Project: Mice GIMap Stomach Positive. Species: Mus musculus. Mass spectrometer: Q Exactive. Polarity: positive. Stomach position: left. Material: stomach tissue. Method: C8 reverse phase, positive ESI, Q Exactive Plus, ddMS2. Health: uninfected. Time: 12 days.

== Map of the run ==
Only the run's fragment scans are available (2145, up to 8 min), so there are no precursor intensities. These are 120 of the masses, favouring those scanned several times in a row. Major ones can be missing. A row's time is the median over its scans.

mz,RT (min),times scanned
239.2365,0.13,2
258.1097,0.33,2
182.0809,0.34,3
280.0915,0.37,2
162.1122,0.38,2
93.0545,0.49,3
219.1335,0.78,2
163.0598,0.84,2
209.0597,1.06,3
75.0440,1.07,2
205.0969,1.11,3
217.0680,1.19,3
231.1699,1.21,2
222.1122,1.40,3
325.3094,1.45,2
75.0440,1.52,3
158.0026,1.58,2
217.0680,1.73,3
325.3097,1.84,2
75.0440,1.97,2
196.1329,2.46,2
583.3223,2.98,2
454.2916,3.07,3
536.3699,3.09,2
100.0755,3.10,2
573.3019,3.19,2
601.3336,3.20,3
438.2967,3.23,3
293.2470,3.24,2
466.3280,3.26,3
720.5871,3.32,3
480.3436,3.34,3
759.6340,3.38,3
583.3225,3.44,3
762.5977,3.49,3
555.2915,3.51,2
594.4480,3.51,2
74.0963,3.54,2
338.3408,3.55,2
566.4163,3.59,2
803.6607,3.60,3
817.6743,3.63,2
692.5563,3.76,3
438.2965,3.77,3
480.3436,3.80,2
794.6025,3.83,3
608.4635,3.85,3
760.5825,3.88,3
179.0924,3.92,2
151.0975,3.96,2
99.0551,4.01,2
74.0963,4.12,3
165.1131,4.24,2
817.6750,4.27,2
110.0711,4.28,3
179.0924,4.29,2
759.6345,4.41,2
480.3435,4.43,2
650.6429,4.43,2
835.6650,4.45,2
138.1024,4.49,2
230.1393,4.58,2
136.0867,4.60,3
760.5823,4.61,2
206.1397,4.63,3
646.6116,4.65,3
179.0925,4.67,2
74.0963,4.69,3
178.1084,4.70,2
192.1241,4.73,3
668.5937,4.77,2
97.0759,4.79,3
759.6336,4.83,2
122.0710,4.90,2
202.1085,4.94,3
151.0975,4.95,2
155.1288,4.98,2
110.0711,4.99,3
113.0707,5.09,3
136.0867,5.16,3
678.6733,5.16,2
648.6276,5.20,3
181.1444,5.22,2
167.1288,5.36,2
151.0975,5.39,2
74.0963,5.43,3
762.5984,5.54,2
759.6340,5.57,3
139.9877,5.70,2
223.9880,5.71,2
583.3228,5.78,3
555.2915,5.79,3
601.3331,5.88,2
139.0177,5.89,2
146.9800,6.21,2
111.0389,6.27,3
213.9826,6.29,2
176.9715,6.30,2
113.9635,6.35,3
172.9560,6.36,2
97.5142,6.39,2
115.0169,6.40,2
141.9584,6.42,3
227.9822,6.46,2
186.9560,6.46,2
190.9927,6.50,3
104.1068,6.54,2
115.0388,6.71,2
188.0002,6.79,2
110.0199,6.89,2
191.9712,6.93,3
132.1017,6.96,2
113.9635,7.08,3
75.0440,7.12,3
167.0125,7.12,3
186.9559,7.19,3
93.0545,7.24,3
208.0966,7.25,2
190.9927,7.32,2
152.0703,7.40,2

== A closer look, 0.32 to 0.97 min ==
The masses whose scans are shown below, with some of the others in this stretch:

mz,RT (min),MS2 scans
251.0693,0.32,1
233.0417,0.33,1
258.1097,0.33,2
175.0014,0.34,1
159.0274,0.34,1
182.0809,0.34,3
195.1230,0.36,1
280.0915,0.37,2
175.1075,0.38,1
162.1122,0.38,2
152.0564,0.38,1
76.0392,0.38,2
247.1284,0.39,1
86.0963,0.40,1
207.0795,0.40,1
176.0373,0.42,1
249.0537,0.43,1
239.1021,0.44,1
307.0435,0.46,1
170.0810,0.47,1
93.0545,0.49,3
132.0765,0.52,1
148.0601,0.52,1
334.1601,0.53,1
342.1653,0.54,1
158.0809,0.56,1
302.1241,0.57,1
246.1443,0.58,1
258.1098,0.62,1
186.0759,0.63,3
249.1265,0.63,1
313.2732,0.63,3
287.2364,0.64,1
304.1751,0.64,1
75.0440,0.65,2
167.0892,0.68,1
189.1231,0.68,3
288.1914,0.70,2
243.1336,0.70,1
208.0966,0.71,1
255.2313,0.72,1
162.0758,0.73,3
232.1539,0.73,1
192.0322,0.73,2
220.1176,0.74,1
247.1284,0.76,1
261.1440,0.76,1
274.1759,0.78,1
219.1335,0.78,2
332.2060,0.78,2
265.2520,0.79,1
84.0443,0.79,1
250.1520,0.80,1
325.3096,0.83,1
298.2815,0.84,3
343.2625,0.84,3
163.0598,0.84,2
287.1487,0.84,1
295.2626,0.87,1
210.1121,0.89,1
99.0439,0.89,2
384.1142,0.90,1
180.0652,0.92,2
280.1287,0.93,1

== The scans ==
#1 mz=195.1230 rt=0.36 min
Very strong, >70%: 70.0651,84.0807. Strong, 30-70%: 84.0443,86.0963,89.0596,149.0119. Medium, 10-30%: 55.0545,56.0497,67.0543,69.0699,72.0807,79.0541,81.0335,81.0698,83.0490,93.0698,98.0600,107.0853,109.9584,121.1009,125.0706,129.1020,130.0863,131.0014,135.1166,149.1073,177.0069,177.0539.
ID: Fragments with one fitting formula: 149.1073 C9H13N2+, 130.0863 C6H12NO2+, 129.1020 C6H13N2O+, 125.0706 C6H9N2O+, 98.0600 C5H8NO+, 89.0596 C4H9O2+, 86.0963 C5H12N+, 84.0807 C5H10N+, 84.0443 C4H6NO+, 72.0807 C4H10N+, 70.0651 C4H8N+, 56.0497 C3H6N+. Formula candidates: C9H15N4O+, score 0.29. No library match.

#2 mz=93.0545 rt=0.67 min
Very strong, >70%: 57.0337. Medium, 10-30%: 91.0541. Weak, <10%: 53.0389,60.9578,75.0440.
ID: C3H9O3+; most likely C3H8O3 as [M+H]+. No structure assigned.
Chance of each structure for C3H8O3 [M+H]+: 62% Glycerol, OCC(O)CO; 38% not listed
Assigned peaks: 75.0440 = C3H7O2+ (loss of H2O); 57.0337 = C3H5O+ (loss of 2 H2O)

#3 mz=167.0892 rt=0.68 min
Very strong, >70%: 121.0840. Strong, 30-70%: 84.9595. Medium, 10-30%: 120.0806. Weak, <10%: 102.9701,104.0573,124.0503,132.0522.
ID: Ion formula C9H12NO2+; adduct and structure open. The selected precursor is its M+1 isotope peak.

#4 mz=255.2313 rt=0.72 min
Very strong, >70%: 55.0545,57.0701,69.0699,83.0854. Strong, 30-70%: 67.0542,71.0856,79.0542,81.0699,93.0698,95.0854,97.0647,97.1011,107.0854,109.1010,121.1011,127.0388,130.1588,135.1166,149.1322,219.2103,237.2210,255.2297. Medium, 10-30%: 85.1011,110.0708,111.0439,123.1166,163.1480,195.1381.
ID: C16H32O3, seen as [M+H-H2O]+. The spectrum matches 16-hydroxypalmitic acid, O=C(O)CCCCCCCCCCCCCCCO (MSI level 2). Branching and double-bond position are not determined by this spectrum.
Assigned peaks: 255.2297 = C16H31O2+ precursor; 237.2210 = C16H29O+ (loss of H2O); 219.2103 = C16H27+ (loss of 2 H2O); 135.1166 = C10H15+; 123.1166 = C9H15+ (loss of C7H16O2); 121.1011 = C9H13+; 109.1010 = C8H13+ (loss of C8H18O2); 107.0854 = C8H11+; 97.1011 = C7H13+ (loss of C9H18O2); 97.0647 = C6H9O+ (loss of C10H22O); 95.0854 = C7H11+ (loss of C9H20O2); 93.0698 = C7H9+; 85.1011 = C6H13+ (loss of C10H18O2); 83.0854 = C6H11+ (loss of C10H20O2); 81.0699 = C6H9+ (loss of C10H22O2); 79.0542 = C6H7+; 71.0856 = C5H11+ (loss of C11H20O2); 69.0699 = C5H9+ (loss of C11H22O2); 67.0542 = C5H7+ (loss of C11H24O2); 57.0701 = C4H9+ (loss of C12H22O2); 55.0545 = C4H7+

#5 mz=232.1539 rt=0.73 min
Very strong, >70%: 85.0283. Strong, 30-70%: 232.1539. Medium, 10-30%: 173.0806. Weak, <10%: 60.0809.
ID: CAR 4:0, C11H21NO4, [M+H]+; acylcarnitine by its class-specific fragments.
Assigned peaks: 232.1539 = C11H22NO4+ precursor; 173.0806 = C8H13O4+ (loss of C3H9N); 85.0283 = C4H5O2+ (loss of C7H17NO2); 60.0809 = C3H10N+ (loss of C8H12O4)

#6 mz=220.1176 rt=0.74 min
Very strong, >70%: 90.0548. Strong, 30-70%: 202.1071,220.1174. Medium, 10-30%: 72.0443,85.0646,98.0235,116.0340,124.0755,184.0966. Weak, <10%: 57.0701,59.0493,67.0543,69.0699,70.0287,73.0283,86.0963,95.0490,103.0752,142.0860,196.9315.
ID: C9H17NO5, seen as [M+H]+. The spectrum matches pantothenic acid, CC(C)(CO)C(O)C(=O)NCCC(=O)O (MSI level 2).
Assigned peaks: 220.1174 = C9H18NO5+ precursor; 202.1071 = C9H16NO4+ (loss of H2O); 184.0966 = C9H14NO3+ (loss of 2 H2O); 142.0860 = C7H12NO2+ (loss of C2H6O3); 124.0755 = C7H10NO+; 116.0340 = C4H6NO3+ (*C(=O)NCCC(=O)O); 103.0752 = C5H11O2+ (*C(O)C(C)(C)CO); 98.0235 = C4H4NO2+; 95.0490 = C6H7O+; 90.0548 = C3H8NO2+ (loss of C6H10O3); 86.0963 = C5H12N+ (loss of C4H6O5); 85.0646 = C5H9O+ (loss of C4H9NO4); 73.0283 = C3H5O2+ (loss of C6H13NO3); 72.0443 = C3H6NO+ (loss of C6H12O4); 70.0287 = C3H4NO+ (loss of C6H14O4); 69.0699 = C5H9+ (loss of C4H9NO5); 67.0543 = C5H7+ (loss of C4H11NO5); 59.0493 = C3H7O+ (loss of C6H11NO4); 57.0701 = C4H9+ (loss of C5H9NO5)

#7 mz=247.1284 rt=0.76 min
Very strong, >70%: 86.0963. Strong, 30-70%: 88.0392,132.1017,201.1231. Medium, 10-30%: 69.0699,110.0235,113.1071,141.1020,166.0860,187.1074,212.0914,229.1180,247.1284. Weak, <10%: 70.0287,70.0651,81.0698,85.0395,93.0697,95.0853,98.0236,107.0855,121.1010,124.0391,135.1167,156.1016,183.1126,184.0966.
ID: Formula C10H18N2O5, ion [M+H]+. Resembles aspartylleucine (CC(C)CC(NC(=O)C(N)CC(=O)O)C(=O)O) but not peak for peak; possibly an isomer.
Assigned peaks: 247.1284 = C10H19N2O5+ precursor; 229.1180 = C10H17N2O4+ (loss of H2O); 212.0914 = C10H14NO4+ (loss of H2O + NH3); 201.1231 = C9H17N2O3+ (loss of CH2O2); 187.1074 = C8H15N2O3+ (loss of C2H4O2); 184.0966 = C9H14NO3+ (loss of CH5NO2); 183.1126 = C9H15N2O2+ (loss of CH2O2 + H2O); 166.0860 = C9H12NO2+; 156.1016 = C8H14NO2+ (loss of C2H5NO3); 141.1020 = C7H13N2O+ (loss of C3H6O4); 132.1017 = C6H14NO2+ (loss of C4H5NO3); 124.0391 = C6H6NO2+; 113.1071 = C6H13N2+ (loss of C4H6O5); 110.0235 = C5H4NO2+; 98.0236 = C4H4NO2+ (loss of C6H15NO3); 88.0392 = C3H6NO2+ (loss of C7H13NO3); 86.0963 = C5H12N+ (loss of C5H7NO5); 85.0395 = C3H5N2O+ (loss of C7H14O4); 70.0651 = C4H8N+ (loss of C6H11NO5); 70.0287 = C3H4NO+ (loss of C7H15NO4); 69.0699 = C5H9+ (loss of C5H10N2O5)

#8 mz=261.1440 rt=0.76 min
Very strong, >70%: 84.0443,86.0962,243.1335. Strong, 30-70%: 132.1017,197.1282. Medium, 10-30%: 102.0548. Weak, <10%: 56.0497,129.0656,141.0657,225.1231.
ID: C11H21N2O5+; most likely C11H20N2O5 as [M+H]+. No structure assigned.
Chance of each structure for C11H20N2O5 [M+H]+: 43% glutamylisoleucine, CCC(C)C(NC(=O)C(N)CCC(=O)O)C(=O)O; 3% Glu-Leu, CC(C)CC(NC(=O)C(N)CCC(=O)O)C(=O)O; 3% gamma-Glu-Ile, CCC(C)C(NC(=O)CCC(N)C(=O)O)C(=O)O; 51% not listed
Assigned peaks: 243.1335 = C11H19N2O4+ (loss of H2O); 225.1231 = C11H17N2O3+ (loss of 2 H2O); 197.1282 = C10H17N2O2+ (loss of CH2O2 + H2O); 132.1017 = C6H14NO2+ (loss of C5H7NO3); 129.0656 = C5H9N2O2+ (loss of C6H12O3); 102.0548 = C4H8NO2+ (loss of C7H13NO3); 86.0962 = C5H12N+ (loss of C6H9NO5); 84.0443 = C4H6NO+ (loss of C7H15NO4); 56.0497 = C3H6N+

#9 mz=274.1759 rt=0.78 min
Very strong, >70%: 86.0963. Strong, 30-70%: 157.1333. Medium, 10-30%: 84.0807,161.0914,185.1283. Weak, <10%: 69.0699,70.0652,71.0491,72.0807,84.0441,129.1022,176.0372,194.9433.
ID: C12H24N3O4+; most likely C12H23N3O4 as [M+H]+. No structure assigned. Likely class: Polypeptides.
Chance of each structure for C12H23N3O4 [M+H]+: 15% Ile-Ala-Ala, CCC(C)C(N)C(=O)NC(C)C(=O)NC(C)C(=O)O; 11% Leu-Ala-Ala, CC(C)CC(N)C(=O)NC(C)C(=O)NC(C)C(=O)O; 74% not listed
Assigned peaks: 185.1283 = C9H17N2O2+ (loss of C3H7NO2); 161.0914 = C6H13N2O3+ (loss of C6H11NO); 157.1333 = C8H17N2O+ (loss of C4H7NO3); 129.1022 = C6H13N2O+ (loss of C6H11NO3); 86.0963 = C5H12N+ (loss of C7H12N2O4); 84.0807 = C5H10N+ (loss of C7H14N2O4); 84.0441 = C4H6NO+ (loss of C8H18N2O3); 72.0807 = C4H10N+; 71.0491 = C4H7O+; 70.0652 = C4H8N+; 69.0699 = C5H9+

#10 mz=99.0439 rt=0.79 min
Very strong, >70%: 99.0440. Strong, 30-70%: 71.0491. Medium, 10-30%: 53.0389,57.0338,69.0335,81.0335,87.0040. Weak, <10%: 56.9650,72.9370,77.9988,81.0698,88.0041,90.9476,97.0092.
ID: Best ion formula, uncertain: C5H7O2+.
Chance of each structure: 6% 4-methylfuran-3-one, CC1=COCC1=O as [M+H]+; 4% Levulinic acid, CC(=O)CCC(=O)O as [M+H-H2O]+; 90% not listed
Assigned peaks: 99.0440 = C5H7O2+ precursor; 81.0335 = C5H5O+ (loss of H2O); 71.0491 = C4H7O+ (loss of CO); 69.0335 = C4H5O+ (loss of CH2O); 57.0338 = C3H5O+ (loss of C2H2O); 53.0389 = C4H5+ (loss of CH2O2)

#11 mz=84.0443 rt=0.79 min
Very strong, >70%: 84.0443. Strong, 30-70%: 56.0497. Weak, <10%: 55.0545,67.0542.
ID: Ion formula C4H6NO+; adduct and structure open. Possibly formed in the source.
Assigned peaks: 84.0443 = C4H6NO+ precursor; 56.0497 = C3H6N+ (loss of CO)

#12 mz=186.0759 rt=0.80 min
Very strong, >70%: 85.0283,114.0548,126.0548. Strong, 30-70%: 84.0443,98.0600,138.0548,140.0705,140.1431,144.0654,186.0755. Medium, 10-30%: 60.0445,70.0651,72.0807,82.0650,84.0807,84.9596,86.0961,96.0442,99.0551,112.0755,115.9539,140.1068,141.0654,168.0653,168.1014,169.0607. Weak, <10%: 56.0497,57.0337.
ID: Ion formula C8H12NO4+; adduct and structure open.
Assigned peaks: 186.0755 = C8H12NO4+ precursor; 168.0653 = C8H10NO3+ (loss of H2O); 144.0654 = C6H10NO3+ (loss of C2H2O); 140.0705 = C7H10NO2+ (loss of CH2O2); 138.0548 = C7H8NO2+ (loss of CH4O2); 126.0548 = C6H8NO2+ (loss of C2H4O2); 114.0548 = C5H8NO2+ (loss of C3H4O2); 112.0755 = C6H10NO+ (loss of C2H2O3); 98.0600 = C5H8NO+ (loss of C3H4O3); 96.0442 = C5H6NO+ (loss of C3H6O3); 86.0961 = C5H12N+ (loss of C3O4); 85.0283 = C4H5O2+ (loss of C4H7NO2); 84.0807 = C5H10N+ (loss of C3H2O4); 84.0443 = C4H6NO+ (loss of C4H6O3); 82.0650 = C5H8N+ (loss of C3H4O4); 72.0807 = C4H10N+ (loss of C4H2O4); 70.0651 = C4H8N+ (loss of C4H4O4); 60.0445 = C2H6NO+ (loss of C6H6O3); 57.0337 = C3H5O+ (loss of C5H7NO3); 56.0497 = C3H6N+ (loss of C5H6O4)

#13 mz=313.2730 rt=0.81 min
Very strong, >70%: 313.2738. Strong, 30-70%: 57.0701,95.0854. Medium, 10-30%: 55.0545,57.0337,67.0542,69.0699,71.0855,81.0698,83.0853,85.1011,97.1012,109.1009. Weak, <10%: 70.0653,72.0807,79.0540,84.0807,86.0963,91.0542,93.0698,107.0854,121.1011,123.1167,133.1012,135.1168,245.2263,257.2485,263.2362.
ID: The ion is best explained as C19H37O3+.
Assigned peaks: 313.2738 = C19H37O3+ precursor; 263.2362 = C18H31O+; 245.2263 = C18H29+; 135.1168 = C10H15+; 133.1012 = C10H13+; 123.1167 = C9H15+ (loss of C10H22O3); 121.1011 = C9H13+; 109.1009 = C8H13+; 107.0854 = C8H11+; 97.1012 = C7H13+; 95.0854 = C7H11+; 93.0698 = C7H9+; 91.0542 = C7H7+; 85.1011 = C6H13+; 83.0853 = C6H11+; 81.0698 = C6H9+; 79.0540 = C6H7+; 71.0855 = C5H11+; 69.0699 = C5H9+; 67.0542 = C5H7+; 57.0701 = C4H9+; 57.0337 = C3H5O+; 55.0545 = C4H7+

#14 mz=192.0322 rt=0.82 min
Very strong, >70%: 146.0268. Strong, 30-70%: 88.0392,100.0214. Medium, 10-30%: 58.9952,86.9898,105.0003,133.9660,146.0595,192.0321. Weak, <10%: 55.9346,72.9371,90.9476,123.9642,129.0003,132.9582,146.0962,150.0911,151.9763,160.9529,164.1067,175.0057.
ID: C6H10NO4S+; most likely C6H9NO4S as [M+H]+. No structure assigned.
Chance of each structure for C6H9NO4S [M+H]+: 29% 2-methyl-1,3-thiazolidine-2,4-dicarboxylic acid, CC1(C(=O)O)NC(C(=O)O)CS1; 16% 2-(carboxymethyl)-1,3-thiazolidine-4-carboxylic acid, O=C(O)CC1NC(C(=O)O)CS1; 9% thiomorpholine-3,5-dicarboxylic acid, O=C(O)C1CSCC(C(=O)O)N1; 46% not listed
Assigned peaks: 192.0321 = C6H10NO4S+ precursor; 146.0268 = C5H8NO2S+ (loss of CH2O2); 132.9582 = C3HO4S+ (loss of C3H9N); 105.0003 = C3H5O2S+ (loss of C3H5NO2); 100.0214 = C4H6NS+ (loss of C2H4O4); 88.0392 = C3H6NO2+ (loss of C3H4O2S); 86.9898 = C3H3OS+ (loss of C3H7NO3); 58.9952 = C2H3S+ (loss of C4H7NO4)

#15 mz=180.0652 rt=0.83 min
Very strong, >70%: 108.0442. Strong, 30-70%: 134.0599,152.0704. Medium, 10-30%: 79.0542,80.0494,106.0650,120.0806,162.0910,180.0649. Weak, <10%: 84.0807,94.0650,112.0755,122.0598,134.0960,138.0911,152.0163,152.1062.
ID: Ion formula C9H10NO3+; adduct and structure open.
Chance of each structure: 4% alapyridaine, CC(C(=O)[O-])[n+]1cc(O)ccc1CO as [M+H-H2O]+; 4% 2-[2-formyl-5-(hydroxymethyl)pyrrol-1-yl]propanoic acid, CC(C(=O)O)n1c(C=O)ccc1CO as [M+H-H2O]+ (in silico); 3% CC1C(=O)OCc2ccc(C=O)n21 as [M+H]+; 89% not listed
Assigned peaks: 180.0649 = C9H10NO3+ precursor; 152.0704 = C8H10NO2+ (loss of CO); 134.0599 = C8H8NO+ (loss of CH2O2); 108.0442 = C6H6NO+ (loss of C3H4O2); 106.0650 = C7H8N+ (loss of C2H2O3); 94.0650 = C6H8N+ (loss of C3H2O3); 80.0494 = C5H6N+ (loss of C4H4O3); 79.0542 = C6H7+ (loss of C3H3NO3)

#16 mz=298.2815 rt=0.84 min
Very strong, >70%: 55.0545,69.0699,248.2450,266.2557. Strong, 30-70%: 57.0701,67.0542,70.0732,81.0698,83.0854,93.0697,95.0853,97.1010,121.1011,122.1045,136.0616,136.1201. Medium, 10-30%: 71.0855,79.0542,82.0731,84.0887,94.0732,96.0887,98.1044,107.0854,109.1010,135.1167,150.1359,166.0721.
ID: Precursor loses CH4O to 266.2557. Fragments with one fitting formula: 97.1010 C7H13+, 95.0853 C7H11+, 93.0697 C7H9+, 83.0854 C6H11+, 81.0698 C6H9+, 79.0542 C6H7+, 71.0855 C5H11+, 69.0699 C5H9+, 67.0542 C5H7+, 57.0701 C4H9+, 55.0545 C4H7+. No formula scored well. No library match.

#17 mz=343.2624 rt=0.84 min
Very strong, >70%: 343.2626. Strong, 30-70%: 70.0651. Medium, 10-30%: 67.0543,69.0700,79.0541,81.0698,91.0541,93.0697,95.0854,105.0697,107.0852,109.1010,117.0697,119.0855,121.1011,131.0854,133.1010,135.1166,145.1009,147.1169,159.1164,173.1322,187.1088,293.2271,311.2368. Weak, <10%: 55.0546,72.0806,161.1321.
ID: Precursor loses CH4O to 311.2368. Fragments with one fitting formula: 173.1322 C13H17+, 161.1321 C12H17+, 159.1164 C12H15+, 147.1169 C11H15+, 145.1009 C11H13+, 135.1166 C10H15+, 133.1010 C10H13+, 131.0854 C10H11+, 121.1011 C9H13+, 119.0855 C9H11+, 117.0697 C9H9+, 109.1010 C8H13+, 107.0852 C8H11+, 105.0697 C8H9+, 95.0854 C7H11+, 93.0697 C7H9+, 91.0541 C7H7+, 81.0698 C6H9+, 79.0541 C6H7+, 72.0806 C4H10N+, 70.0651 C4H8N+, 69.0700 C5H9+, 67.0543 C5H7+, 55.0546 C4H7+. No formula scored well. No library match.

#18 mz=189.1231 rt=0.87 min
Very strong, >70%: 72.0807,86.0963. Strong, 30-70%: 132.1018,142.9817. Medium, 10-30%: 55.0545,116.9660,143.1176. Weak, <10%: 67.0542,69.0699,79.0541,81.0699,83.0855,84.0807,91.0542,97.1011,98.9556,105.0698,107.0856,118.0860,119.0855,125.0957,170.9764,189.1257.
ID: C8H17N2O3+; most likely C8H16N2O3 as [M+H]+. No structure assigned.
Assigned peaks: 143.1176 = C7H15N2O+ (loss of CH2O2); 132.1018 = C6H14NO2+ (loss of C2H3NO); 118.0860 = C5H12NO2+ (loss of C3H5NO); 97.1011 = C7H13+ (loss of CH4N2O3); 91.0542 = C7H7+; 86.0963 = C5H12N+ (loss of C3H5NO3); 72.0807 = C4H10N+ (loss of C4H7NO3); 69.0699 = C5H9+ (loss of C3H8N2O3); 55.0545 = C4H7+ (loss of C4H10N2O3)

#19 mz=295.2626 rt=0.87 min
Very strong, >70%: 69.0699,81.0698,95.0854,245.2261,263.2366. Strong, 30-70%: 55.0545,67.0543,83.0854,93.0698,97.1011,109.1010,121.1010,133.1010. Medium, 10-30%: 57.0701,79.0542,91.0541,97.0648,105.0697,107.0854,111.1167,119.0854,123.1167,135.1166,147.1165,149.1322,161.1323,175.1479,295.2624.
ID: Tentatively the lipid FA 18:1;O methyl ester (C19H36O3, [M+H-H2O]+).
Assigned peaks: 295.2624 = C19H35O2+ precursor; 263.2366 = C18H31O+ (loss of CH4O); 245.2261 = C18H29+; 161.1323 = C12H17+; 149.1322 = C11H17+ (loss of C8H18O2); 147.1165 = C11H15+; 135.1166 = C10H15+ (loss of C9H20O2); 133.1010 = C10H13+; 123.1167 = C9H15+ (loss of C10H20O2); 121.1010 = C9H13+ (loss of C10H22O2); 119.0854 = C9H11+; 111.1167 = C8H15+ (loss of C11H20O2); 109.1010 = C8H13+ (loss of C11H22O2); 107.0854 = C8H11+ (loss of C11H24O2); 105.0697 = C8H9+; 97.1011 = C7H13+ (loss of C12H22O2); 97.0648 = C6H9O+ (loss of C13H26O); 95.0854 = C7H11+; 93.0698 = C7H9+; 91.0541 = C7H7+; 83.0854 = C6H11+; 81.0698 = C6H9+; 79.0542 = C6H7+; 69.0699 = C5H9+; 67.0543 = C5H7+; 57.0701 = C4H9+; 55.0545 = C4H7+

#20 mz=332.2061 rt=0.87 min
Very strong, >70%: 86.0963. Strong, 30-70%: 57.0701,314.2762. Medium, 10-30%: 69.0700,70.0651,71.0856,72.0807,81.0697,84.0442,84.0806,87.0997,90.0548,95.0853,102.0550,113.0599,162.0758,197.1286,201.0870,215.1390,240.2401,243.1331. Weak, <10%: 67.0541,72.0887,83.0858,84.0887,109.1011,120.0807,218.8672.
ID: Best ion formula, uncertain: C16H30NO6+.
Assigned peaks: 162.0758 = C6H12NO4+ (loss of C10H18O2); 120.0807 = C8H10N+; 113.0599 = C6H9O2+; 109.1011 = C8H13+; 102.0550 = C4H8NO2+; 95.0853 = C7H11+; 90.0548 = C3H8NO2+; 86.0963 = C5H12N+; 84.0806 = C5H10N+; 84.0442 = C4H6NO+; 83.0858 = C6H11+; 81.0697 = C6H9+; 72.0807 = C4H10N+; 71.0856 = C5H11+; 70.0651 = C4H8N+; 69.0700 = C5H9+; 67.0541 = C5H7+; 57.0701 = C4H9+

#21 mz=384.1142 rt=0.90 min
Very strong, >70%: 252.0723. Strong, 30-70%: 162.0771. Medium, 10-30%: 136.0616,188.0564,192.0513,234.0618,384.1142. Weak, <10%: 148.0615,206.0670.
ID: S-N6-succinyladenosine, C14H17N5O8, [M+H]+, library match (level 2). SMILES O=C(O)CC(Nc1ncnc2c1ncn2C1OC(CO)C(O)C1O)C(=O)O.
Assigned peaks: 384.1142 = C14H18N5O8+ precursor; 252.0723 = C9H10N5O4+ (*n1cnc2c(NC(CC(=O)O)C(=O)O)ncnc21); 234.0618 = C9H8N5O3+ (loss of C5H10O5); 206.0670 = C8H8N5O2+ (loss of C6H10O6); 192.0513 = C7H6N5O2+ (loss of C7H12O6); 188.0564 = C8H6N5O+ (loss of C6H12O7); 162.0771 = C7H8N5+; 148.0615 = C6H6N5+; 136.0616 = C5H6N5+ protonated adenine

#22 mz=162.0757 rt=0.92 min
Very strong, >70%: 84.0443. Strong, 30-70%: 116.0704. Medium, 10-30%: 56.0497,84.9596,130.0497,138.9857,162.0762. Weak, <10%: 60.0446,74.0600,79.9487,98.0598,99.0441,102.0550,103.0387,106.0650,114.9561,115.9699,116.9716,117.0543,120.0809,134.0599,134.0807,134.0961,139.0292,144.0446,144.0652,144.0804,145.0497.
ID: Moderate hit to Glutamic acid gamma methyl ester, COC(=O)CCC(N)C(=O)O; C6H11NO4 as [M+H]+. The formula is firmer than the structure.
Assigned peaks: 162.0762 = C6H12NO4+ precursor; 145.0497 = C6H9O4+ (loss of NH3); 144.0652 = C6H10NO3+ (loss of H2O); 130.0497 = C5H8NO3+ (loss of CH4O); 117.0543 = C5H9O3+ (loss of CH3NO); 116.0704 = C5H10NO2+ (loss of CH2O2); 103.0387 = C4H7O3+ (loss of C2H5NO); 102.0550 = C4H8NO2+ (loss of C2H4O2); 99.0441 = C5H7O2+ (loss of CH5NO2); 98.0598 = C5H8NO+ (loss of CH2O2 + H2O); 84.0443 = C4H6NO+ (loss of C2H6O3); 56.0497 = C3H6N+ (loss of C3H6O4)

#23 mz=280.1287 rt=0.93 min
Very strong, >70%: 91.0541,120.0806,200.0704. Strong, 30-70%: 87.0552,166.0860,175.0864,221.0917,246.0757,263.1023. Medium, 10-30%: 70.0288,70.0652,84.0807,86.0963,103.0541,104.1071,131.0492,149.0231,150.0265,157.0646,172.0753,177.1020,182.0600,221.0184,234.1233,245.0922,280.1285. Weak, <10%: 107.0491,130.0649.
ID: C13H17N3O4, seen as [M+H]+. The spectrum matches asparaginyl-phenylalanine, NC(=O)CC(N)C(=O)NC(Cc1ccccc1)C(=O)O (MSI level 2).
Assigned peaks: 280.1285 = C13H18N3O4+ precursor; 263.1023 = C13H15N2O4+ (loss of NH3); 245.0922 = C13H13N2O3+ (loss of H2O + NH3); 234.1233 = C12H16N3O2+ (loss of CH2O2); 221.0917 = C11H13N2O3+ (*C(N)C(=O)NC(Cc1ccccc1)C(=O)O); 200.0704 = C12H10NO2+; 182.0600 = C12H8NO+; 177.1020 = C10H13N2O+ (loss of C3H5NO3); 175.0864 = C10H11N2O+ (loss of C3H7NO3); 172.0753 = C11H10NO+ (loss of C2H8N2O3); 166.0860 = C9H12NO2+ (*NC(Cc1ccccc1)C(=O)O); 157.0646 = C11H9O+ (loss of C2H9N3O3); 149.0231 = C8H5O3+ (loss of C5H13N3O); 131.0492 = C9H7O+ (loss of C4H11N3O3); 130.0649 = C9H8N+ (loss of C4H10N2O4); 120.0806 = C8H10N+ phenylalanine immonium; 107.0491 = C7H7O+ (loss of C6H11N3O3); 103.0541 = C8H7+ (loss of C5H11N3O4); 91.0541 = C7H7+ benzyl/tropylium; 87.0552 = C3H7N2O+ (loss of C10H11NO3); 86.0963 = C5H12N+ (loss of C8H6N2O4); 84.0807 = C5H10N+ (loss of C8H8N2O4); 70.0652 = C4H8N+; 70.0288 = C3H4NO+

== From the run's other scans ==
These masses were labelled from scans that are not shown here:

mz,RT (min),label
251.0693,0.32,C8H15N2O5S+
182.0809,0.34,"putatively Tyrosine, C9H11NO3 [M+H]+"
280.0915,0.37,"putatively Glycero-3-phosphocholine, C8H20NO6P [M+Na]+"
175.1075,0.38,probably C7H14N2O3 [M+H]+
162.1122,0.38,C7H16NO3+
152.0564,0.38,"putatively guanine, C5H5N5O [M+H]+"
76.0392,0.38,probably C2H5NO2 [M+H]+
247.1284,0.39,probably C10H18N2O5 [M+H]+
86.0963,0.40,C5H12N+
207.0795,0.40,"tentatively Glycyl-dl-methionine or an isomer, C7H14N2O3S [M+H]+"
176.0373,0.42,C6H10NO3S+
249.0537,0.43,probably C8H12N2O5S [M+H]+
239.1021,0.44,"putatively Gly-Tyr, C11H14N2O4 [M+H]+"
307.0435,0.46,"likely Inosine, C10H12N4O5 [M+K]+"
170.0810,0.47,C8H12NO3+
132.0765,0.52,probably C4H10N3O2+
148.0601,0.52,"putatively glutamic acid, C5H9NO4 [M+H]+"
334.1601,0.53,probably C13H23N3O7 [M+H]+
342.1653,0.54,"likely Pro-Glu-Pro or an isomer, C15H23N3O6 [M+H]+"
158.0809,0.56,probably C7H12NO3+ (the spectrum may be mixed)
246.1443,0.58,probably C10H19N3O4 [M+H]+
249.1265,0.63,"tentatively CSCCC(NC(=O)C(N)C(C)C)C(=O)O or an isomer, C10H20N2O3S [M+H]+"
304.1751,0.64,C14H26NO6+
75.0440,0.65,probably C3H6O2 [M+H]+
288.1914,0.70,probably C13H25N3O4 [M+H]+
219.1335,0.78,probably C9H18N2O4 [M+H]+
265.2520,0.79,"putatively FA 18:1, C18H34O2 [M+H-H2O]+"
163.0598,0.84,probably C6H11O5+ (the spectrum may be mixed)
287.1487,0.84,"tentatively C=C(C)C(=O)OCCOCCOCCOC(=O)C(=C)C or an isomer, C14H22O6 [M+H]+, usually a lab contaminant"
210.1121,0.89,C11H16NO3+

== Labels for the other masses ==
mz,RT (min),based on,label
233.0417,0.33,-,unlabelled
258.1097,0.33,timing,probably [M+H]+ of the molecule that gives 280.0915 (putatively Glycero-3-phosphocholine)
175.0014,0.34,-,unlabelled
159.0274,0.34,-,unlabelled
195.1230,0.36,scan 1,unlabelled
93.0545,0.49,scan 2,probably C3H8O3 [M+H]+
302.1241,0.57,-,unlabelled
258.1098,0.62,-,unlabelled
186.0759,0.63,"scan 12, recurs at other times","C8H12NO4+ (perhaps background, or a peak's tail)"
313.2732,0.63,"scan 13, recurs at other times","C19H37O3+ (perhaps background, or a peak's tail)"
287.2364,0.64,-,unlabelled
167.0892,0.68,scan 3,perhaps an isotope peak of C9H12NO2+
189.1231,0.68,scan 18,probably C8H16N2O3 [M+H]+
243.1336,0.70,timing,probably [M+H-H2O]+ of the molecule that gives 261.1440 (C11H20N2O5)
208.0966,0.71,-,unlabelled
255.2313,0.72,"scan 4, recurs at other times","putatively 16-hydroxypalmitic acid or an isomer, C16H32O3 [M+H-H2O]+ (perhaps background, or a peak's tail)"
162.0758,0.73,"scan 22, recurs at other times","tentatively Glutamic acid gamma methyl ester or an isomer, C6H11NO4 [M+H]+ (perhaps background, or a peak's tail)"
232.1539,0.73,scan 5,"CAR 4:0, C11H21NO4 [M+H]+"
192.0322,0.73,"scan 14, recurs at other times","probably C6H9NO4S [M+H]+ (perhaps background, or a peak's tail)"
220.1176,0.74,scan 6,"putatively pantothenic acid, C9H17NO5 [M+H]+"
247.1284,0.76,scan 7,"tentatively aspartylleucine or an isomer, C10H18N2O5 [M+H]+"
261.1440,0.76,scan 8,probably C11H20N2O5 [M+H]+
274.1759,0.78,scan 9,probably C12H23N3O4 [M+H]+
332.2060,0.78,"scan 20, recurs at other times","tentatively C16H30NO6+ (perhaps background, or a peak's tail)"
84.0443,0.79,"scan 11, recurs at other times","C4H6NO+ (perhaps background, or a peak's tail)"
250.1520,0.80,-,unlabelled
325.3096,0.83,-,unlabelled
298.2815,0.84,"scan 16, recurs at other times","unlabelled (perhaps background, or a peak's tail)"
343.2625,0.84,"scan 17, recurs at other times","unlabelled (perhaps background, or a peak's tail)"
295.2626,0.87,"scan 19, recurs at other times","tentatively FA 18:1;O methyl ester, C19H36O3 [M+H-H2O]+ (perhaps background, or a peak's tail)"
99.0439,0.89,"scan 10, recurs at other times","tentatively C5H7O2+ (perhaps background, or a peak's tail)"
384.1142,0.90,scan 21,"putatively S-N6-succinyladenosine, C14H17N5O8 [M+H]+"
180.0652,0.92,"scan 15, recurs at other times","C9H10NO3+ (perhaps background, or a peak's tail)"
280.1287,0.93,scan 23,"putatively asparaginyl-phenylalanine, C13H17N3O4 [M+H]+"

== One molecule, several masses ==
- At 0.37 min, 2 masses probably come from one molecule, putatively Glycero-3-phosphocholine (C8H20NO6P): 280.0915 [M+Na]+ and 258.1097 [M+H]+.
- At 0.76 min, 2 masses probably come from one molecule, C11H20N2O5: 261.1440 [M+H]+ and 243.1336 [M+H-H2O]+.